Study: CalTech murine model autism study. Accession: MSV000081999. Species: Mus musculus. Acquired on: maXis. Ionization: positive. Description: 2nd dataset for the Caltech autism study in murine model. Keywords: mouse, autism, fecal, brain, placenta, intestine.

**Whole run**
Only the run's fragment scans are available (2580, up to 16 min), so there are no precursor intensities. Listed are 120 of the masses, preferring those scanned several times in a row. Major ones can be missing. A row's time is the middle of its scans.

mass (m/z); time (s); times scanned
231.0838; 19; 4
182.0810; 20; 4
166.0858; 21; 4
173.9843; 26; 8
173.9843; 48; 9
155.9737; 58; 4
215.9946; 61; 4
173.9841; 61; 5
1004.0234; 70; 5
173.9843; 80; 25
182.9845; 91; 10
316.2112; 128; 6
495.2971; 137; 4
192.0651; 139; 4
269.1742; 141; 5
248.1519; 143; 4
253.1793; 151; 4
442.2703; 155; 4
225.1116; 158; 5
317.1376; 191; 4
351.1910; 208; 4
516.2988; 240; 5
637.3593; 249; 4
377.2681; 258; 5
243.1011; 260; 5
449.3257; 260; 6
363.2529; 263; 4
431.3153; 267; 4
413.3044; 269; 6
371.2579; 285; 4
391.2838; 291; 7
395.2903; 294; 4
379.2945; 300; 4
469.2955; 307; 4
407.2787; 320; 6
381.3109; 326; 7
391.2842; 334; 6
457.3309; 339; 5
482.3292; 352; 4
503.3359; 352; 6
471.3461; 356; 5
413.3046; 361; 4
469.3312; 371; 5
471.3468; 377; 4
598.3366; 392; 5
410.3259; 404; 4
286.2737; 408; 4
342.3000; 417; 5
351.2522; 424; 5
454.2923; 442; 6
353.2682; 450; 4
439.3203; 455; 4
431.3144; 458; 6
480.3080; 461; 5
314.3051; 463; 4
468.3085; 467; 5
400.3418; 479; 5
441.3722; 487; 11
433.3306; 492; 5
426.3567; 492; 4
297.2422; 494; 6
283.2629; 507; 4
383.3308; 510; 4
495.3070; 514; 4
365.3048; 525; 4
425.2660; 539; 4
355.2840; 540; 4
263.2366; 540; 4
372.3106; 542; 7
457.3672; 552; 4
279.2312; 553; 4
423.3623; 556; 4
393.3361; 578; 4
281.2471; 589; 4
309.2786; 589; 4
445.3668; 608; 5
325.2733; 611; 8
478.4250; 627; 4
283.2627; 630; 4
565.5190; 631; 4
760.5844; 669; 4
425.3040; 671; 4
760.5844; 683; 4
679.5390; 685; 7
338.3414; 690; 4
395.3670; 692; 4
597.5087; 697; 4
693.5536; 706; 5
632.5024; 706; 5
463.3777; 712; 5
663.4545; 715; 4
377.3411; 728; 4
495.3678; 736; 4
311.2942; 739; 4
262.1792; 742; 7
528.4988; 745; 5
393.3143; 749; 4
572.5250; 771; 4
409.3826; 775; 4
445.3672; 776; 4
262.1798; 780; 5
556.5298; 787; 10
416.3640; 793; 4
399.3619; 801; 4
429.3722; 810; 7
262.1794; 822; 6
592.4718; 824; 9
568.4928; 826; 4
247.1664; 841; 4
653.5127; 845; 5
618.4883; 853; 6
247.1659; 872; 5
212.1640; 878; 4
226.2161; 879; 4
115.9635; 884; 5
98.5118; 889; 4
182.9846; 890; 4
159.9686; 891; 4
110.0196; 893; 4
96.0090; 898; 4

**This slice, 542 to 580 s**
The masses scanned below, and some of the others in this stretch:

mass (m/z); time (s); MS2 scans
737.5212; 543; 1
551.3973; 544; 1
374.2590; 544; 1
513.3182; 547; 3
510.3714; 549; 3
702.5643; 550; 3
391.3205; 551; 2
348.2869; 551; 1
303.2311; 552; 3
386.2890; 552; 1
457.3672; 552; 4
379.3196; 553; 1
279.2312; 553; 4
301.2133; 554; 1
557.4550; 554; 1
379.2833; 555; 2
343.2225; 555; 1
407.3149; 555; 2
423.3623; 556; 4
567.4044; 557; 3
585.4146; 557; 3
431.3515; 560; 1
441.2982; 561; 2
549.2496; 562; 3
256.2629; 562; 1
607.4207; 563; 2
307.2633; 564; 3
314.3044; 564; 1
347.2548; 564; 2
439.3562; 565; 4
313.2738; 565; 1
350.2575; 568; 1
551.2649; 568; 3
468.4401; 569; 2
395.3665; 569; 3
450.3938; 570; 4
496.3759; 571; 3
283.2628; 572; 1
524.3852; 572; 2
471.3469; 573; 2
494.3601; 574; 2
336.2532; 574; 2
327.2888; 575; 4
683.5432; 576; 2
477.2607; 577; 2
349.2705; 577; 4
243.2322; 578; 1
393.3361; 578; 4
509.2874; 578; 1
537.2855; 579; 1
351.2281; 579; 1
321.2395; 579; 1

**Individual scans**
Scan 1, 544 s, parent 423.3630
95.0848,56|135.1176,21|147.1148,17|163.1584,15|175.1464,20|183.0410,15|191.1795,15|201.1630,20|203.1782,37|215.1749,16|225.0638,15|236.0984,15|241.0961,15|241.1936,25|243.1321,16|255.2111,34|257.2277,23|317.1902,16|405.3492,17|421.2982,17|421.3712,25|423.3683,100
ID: Small ions: 95.0848 C7H11+. No formula scored well. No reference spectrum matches.

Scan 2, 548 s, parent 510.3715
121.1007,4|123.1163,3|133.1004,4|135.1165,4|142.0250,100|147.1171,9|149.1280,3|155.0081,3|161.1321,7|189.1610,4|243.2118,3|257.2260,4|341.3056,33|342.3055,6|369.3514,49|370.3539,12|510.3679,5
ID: [M+H]+ of C29H52NO4P; probably CC(C)CCCC(C)C1CCC2C3CC=C4CC(OP(=O)(O)OCCN)CCC4(C)C3CCC12C or a near isomer. Class: Steroids and steroid derivatives.
Chance of each structure for C29H52NO4P [M+H]+: 34% CC(C)CCCC(C)C1CCC2C3CC=C4CC(OP(=O)(O)OCCN)CCC4(C)C3CCC12C; 66% other
Peak assignments: 510.3679 precursor; 369.3514 C27H45+; 341.3056 C24H39N+•; 161.1321 C12H17+; 147.1171 C11H15+; 142.0250 C2H9NO4P+; 135.1165 C10H15+; 121.1007 C9H13+

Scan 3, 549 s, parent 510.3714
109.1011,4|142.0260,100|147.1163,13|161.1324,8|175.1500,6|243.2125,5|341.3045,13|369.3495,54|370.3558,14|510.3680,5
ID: [M+H]+ of C29H52NO4P; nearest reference CC(C)CCCC(C)C1CCC2C3CC=C4CC(OP(=O)(O)OCCN)CCC4(C)C3CCC12C, or a close isomer.
Peak assignments: 510.3680 precursor; 369.3495 C27H45+; 161.1324 C12H17+; 147.1163 C11H15+; 142.0260 C2H9NO4P+; 109.1011 C8H13+

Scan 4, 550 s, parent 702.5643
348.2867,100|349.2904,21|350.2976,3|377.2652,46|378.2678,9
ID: Ion formula probably C43H76NO6+. This scan alone may not settle the call.

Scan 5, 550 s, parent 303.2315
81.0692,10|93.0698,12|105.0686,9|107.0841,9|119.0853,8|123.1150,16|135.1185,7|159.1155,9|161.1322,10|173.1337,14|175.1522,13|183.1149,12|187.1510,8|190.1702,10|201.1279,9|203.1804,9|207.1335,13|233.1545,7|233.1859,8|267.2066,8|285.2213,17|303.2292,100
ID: Ion formula C20H31O2+; adduct and structure open.

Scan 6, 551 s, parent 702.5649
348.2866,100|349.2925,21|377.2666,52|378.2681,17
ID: Ion formula probably C43H76NO6+. This scan alone may not settle the call.
Peak assignments: 377.2666 C23H37O4+

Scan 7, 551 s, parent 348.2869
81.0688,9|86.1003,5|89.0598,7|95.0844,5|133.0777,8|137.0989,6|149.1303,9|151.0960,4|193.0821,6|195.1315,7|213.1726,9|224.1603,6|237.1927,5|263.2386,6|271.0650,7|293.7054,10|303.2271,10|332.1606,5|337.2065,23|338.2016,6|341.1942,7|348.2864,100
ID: Ion formula C20H39NNaO2+; adduct and structure open. Another ion of the same compound would help confirm this.

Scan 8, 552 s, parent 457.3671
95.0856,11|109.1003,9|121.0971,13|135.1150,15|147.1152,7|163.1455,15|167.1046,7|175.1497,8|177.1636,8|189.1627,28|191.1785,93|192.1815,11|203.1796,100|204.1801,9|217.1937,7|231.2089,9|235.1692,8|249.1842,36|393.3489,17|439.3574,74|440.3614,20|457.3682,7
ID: [M+H]+ of C30H48O3; a weak lead is Oleanolic acid, CC1(C)CCC2(C(=O)O)CCC3(C)C(=CCC4C5(C)CCC(O)C(C)(C)C5CCC43C)C2C1 or something close to it. Class: Prenol lipids.
Chance of each structure for C30H48O3 [M+H]+: 21% Oleanolic acid, CC1(C)CCC2(C(=O)O)CCC3(C)C(=CCC4C5(C)CCC(O)C(C)(C)C5CCC43C)C2C1; 12% Ursolic acid, CC1CCC2(C(=O)O)CCC3(C)C(=CCC4C5(C)CCC(O)C(C)(C)C5CCC43C)C2C1C; 7% Katonic acid, CC1(C(=O)O)CCC2(C)CCC3(C)C(=CCC4C5(C)CCC(O)C(C)(C)C5CCC43C)C2C1; 5% Ursolic acid (Malol), CC1CC(C(=O)O)C2CCC3(C)C(=CCC4C5(C)CCC(O)C(C)(C)C5CCC43C)C2C1C; 5% Oleanolic Acid (Caryophyllin), CC1(C)CC(C(=O)O)C2CCC3(C)C(=CCC4C5(C)CCC(O)C(C)(C)C5CCC43C)C2C1; 50% other
Peak assignments: 457.3682 precursor; 439.3574 C30H47O2+; 249.1842 C16H25O2+; 235.1692 C15H23O2+; 217.1937 C16H25+; 203.1796 C15H23+; 191.1785 C14H23+; 189.1627 C14H21+; 177.1636 C13H21+; 109.1003 C8H13+; 95.0856 C7H11+

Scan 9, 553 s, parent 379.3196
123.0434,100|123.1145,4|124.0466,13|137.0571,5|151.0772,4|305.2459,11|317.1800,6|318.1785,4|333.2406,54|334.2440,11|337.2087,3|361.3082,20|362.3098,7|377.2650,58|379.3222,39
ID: Neutral losses: H2O to 361.3082. Small ions: 123.0434 C7H7O2+. No formula scored well. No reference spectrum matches.

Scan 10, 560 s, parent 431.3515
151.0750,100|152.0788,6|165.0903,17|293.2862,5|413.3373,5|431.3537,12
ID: Ion formula probably C28H47O3+. This scan alone may not settle the call.
Peak assignments: 431.3537 precursor; 165.0903 C10H13O2+; 151.0750 C9H11O2+

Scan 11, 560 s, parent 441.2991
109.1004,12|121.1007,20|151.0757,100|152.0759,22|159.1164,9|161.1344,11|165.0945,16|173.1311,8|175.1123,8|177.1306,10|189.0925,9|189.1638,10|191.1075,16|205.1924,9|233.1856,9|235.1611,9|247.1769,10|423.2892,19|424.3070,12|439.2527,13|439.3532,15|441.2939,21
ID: Ion formula C28H41O4+; adduct and structure open.
Chance of each structure for C28H40O4 [M+H]+: 14% 13'-carboxy-gamma-tocotrienol, CC(=CCCC(C)=CCCC1(C)CCc2cc(O)c(C)c(C)c2O1)CCC=C(C)C(=O)O; 8% CC(=CCCC(C)=CCCC1(C)CCc2c(C)c(O)cc(C)c2O1)CCC=C(C)C(=O)O; 78% other
Peak assignments: 441.2939 precursor; 423.2892 C28H39O3+; 189.1638 C14H21+; 173.1311 C13H17+; 159.1164 C12H15+; 151.0757 C9H11O2+; 121.1007 C9H13+; 109.1004 C8H13+

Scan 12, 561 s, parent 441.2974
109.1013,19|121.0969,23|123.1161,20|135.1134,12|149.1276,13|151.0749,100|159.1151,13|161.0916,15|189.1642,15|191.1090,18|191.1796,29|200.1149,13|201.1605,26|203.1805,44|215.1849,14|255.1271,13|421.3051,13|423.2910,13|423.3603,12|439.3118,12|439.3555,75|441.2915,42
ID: Ion formula C28H41O4+; adduct and structure open. This scan alone may not settle the call.

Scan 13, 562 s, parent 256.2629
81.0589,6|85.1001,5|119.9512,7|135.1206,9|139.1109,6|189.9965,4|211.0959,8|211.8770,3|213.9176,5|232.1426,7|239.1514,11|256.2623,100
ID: Ion formula probably C16H34NO+.

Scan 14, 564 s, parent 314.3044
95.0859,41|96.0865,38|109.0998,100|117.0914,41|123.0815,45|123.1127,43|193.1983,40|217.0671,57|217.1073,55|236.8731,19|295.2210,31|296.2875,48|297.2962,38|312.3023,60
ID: Ion formula probably C19H40NO2+. This scan alone may not settle the call.

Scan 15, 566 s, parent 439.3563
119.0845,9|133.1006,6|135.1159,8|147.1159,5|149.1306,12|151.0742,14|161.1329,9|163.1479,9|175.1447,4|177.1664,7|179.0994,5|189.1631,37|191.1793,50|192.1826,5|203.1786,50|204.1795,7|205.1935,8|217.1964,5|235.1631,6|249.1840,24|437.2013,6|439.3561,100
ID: Ion formula C30H47O2+; adduct and structure open. Class: Prenol lipids.
Peak assignments: 439.3561 precursor; 249.1840 C16H25O2+; 205.1935 C15H25+; 203.1786 C15H23+; 191.1793 C14H23+; 189.1631 C14H21+; 163.1479 C12H19+; 161.1329 C12H17+; 151.0742 C9H11O2+; 147.1159 C11H15+; 135.1159 C10H15+; 133.1006 C10H13+; 119.0845 C9H11+

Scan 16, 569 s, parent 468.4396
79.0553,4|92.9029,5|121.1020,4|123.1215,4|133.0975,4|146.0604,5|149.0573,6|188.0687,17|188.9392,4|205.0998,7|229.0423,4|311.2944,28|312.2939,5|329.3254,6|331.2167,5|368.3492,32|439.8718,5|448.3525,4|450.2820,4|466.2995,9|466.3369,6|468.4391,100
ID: Ion formula probably C29H58NO3+.

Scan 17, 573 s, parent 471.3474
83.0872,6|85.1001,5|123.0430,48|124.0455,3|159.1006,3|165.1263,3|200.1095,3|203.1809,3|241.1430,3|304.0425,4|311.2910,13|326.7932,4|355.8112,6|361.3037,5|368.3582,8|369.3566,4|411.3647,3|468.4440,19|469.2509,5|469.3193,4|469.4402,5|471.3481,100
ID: Ion formula probably C30H47O4+. This scan alone may not settle the call.

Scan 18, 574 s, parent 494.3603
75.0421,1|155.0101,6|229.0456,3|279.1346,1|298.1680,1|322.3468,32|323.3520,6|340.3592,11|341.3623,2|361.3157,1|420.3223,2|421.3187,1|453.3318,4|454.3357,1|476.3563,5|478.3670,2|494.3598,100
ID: Ion formula probably C25H53NO6P+. This scan alone may not settle the call.
Peak assignments: 494.3598 precursor; 453.3318 C23H50O6P+; 420.3223 C22H47NO4P+; 322.3468 C22H44N+; 155.0101 C3H8O5P+

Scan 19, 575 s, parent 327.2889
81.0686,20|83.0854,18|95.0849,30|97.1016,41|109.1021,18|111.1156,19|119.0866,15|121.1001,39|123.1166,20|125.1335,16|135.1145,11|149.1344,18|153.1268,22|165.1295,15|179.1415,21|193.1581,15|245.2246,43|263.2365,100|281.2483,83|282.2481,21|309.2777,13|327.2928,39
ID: Ion formula C20H39O3+; adduct and structure open.

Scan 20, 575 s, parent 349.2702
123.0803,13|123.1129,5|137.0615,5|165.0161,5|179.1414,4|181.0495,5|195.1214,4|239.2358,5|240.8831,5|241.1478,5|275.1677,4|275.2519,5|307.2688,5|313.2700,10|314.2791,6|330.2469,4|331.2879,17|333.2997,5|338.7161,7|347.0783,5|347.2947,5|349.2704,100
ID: Ion formula C20H38NaO3+; adduct and structure open. Another ion of the same compound would help confirm this.

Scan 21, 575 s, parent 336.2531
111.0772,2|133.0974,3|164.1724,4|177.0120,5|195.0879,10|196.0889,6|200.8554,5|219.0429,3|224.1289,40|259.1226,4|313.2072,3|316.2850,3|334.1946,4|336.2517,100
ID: Ion formula C20H34NO3+; adduct and structure open.

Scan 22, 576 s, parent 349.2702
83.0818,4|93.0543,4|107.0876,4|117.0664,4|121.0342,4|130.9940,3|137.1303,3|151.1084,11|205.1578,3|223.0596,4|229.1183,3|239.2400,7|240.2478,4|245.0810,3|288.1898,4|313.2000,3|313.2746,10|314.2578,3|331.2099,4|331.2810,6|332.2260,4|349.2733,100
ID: Small ions: 93.0543 C3H9O3+. No formula scored well. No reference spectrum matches.

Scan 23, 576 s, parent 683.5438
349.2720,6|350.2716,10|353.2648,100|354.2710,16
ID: Ion formula probably C38H76NaO8+.
Peak assignments: 353.2648 C19H38NaO4+; 349.2720 C22H37O3+

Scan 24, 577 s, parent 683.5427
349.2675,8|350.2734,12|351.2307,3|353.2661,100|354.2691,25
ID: Ion formula probably C38H76NaO8+.
Peak assignments: 353.2661 C19H38NaO4+

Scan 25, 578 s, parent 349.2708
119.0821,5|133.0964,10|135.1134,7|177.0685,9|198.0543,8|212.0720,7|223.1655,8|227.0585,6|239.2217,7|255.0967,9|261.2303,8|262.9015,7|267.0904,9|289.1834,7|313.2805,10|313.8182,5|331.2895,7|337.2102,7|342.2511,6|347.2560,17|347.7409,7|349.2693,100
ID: Ion formula C20H38NaO3+; adduct and structure open. Another ion of the same compound would help confirm this.

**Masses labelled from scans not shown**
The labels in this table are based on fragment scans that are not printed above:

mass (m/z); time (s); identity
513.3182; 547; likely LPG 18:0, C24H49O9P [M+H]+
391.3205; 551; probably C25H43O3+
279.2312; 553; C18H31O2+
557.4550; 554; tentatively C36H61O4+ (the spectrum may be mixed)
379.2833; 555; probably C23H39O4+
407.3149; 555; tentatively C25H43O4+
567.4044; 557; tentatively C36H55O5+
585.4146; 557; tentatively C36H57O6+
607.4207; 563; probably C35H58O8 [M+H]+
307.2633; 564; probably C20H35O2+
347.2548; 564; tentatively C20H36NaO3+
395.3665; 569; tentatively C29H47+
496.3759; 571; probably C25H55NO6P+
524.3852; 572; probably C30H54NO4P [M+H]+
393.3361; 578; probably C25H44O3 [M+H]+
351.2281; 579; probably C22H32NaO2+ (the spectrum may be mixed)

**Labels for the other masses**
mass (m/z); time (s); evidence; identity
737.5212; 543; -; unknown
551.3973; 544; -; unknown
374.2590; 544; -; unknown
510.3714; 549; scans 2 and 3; likely CC(C)CCCC(C)C1CCC2C3CC=C4CC(OP(=O)(O)OCCN)CCC4(C)C3CCC12C or an isomer, C29H52NO4P [M+H]+
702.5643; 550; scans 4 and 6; tentatively C43H76NO6+
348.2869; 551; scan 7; probably C20H39NNaO2+
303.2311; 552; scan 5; probably C20H31O2+
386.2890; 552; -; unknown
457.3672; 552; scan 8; tentatively Oleanolic acid or an isomer, C30H48O3 [M+H]+
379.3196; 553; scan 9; unknown
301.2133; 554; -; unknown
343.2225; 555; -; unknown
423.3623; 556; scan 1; unknown
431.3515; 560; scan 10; tentatively C28H47O3+
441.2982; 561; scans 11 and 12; C28H41O4+
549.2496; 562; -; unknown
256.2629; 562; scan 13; tentatively C16H34NO+
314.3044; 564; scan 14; tentatively C19H40NO2+
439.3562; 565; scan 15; C30H47O2+
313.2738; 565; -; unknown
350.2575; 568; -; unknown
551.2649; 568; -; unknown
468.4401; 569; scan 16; tentatively C29H58NO3+
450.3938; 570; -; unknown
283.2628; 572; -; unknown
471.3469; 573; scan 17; tentatively C30H47O4+
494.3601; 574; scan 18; tentatively C25H53NO6P+
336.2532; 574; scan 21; probably C20H34NO3+
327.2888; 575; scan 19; probably C20H39O3+
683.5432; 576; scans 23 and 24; tentatively C38H76NaO8+
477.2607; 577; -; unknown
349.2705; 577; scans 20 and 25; probably C20H38NaO3+
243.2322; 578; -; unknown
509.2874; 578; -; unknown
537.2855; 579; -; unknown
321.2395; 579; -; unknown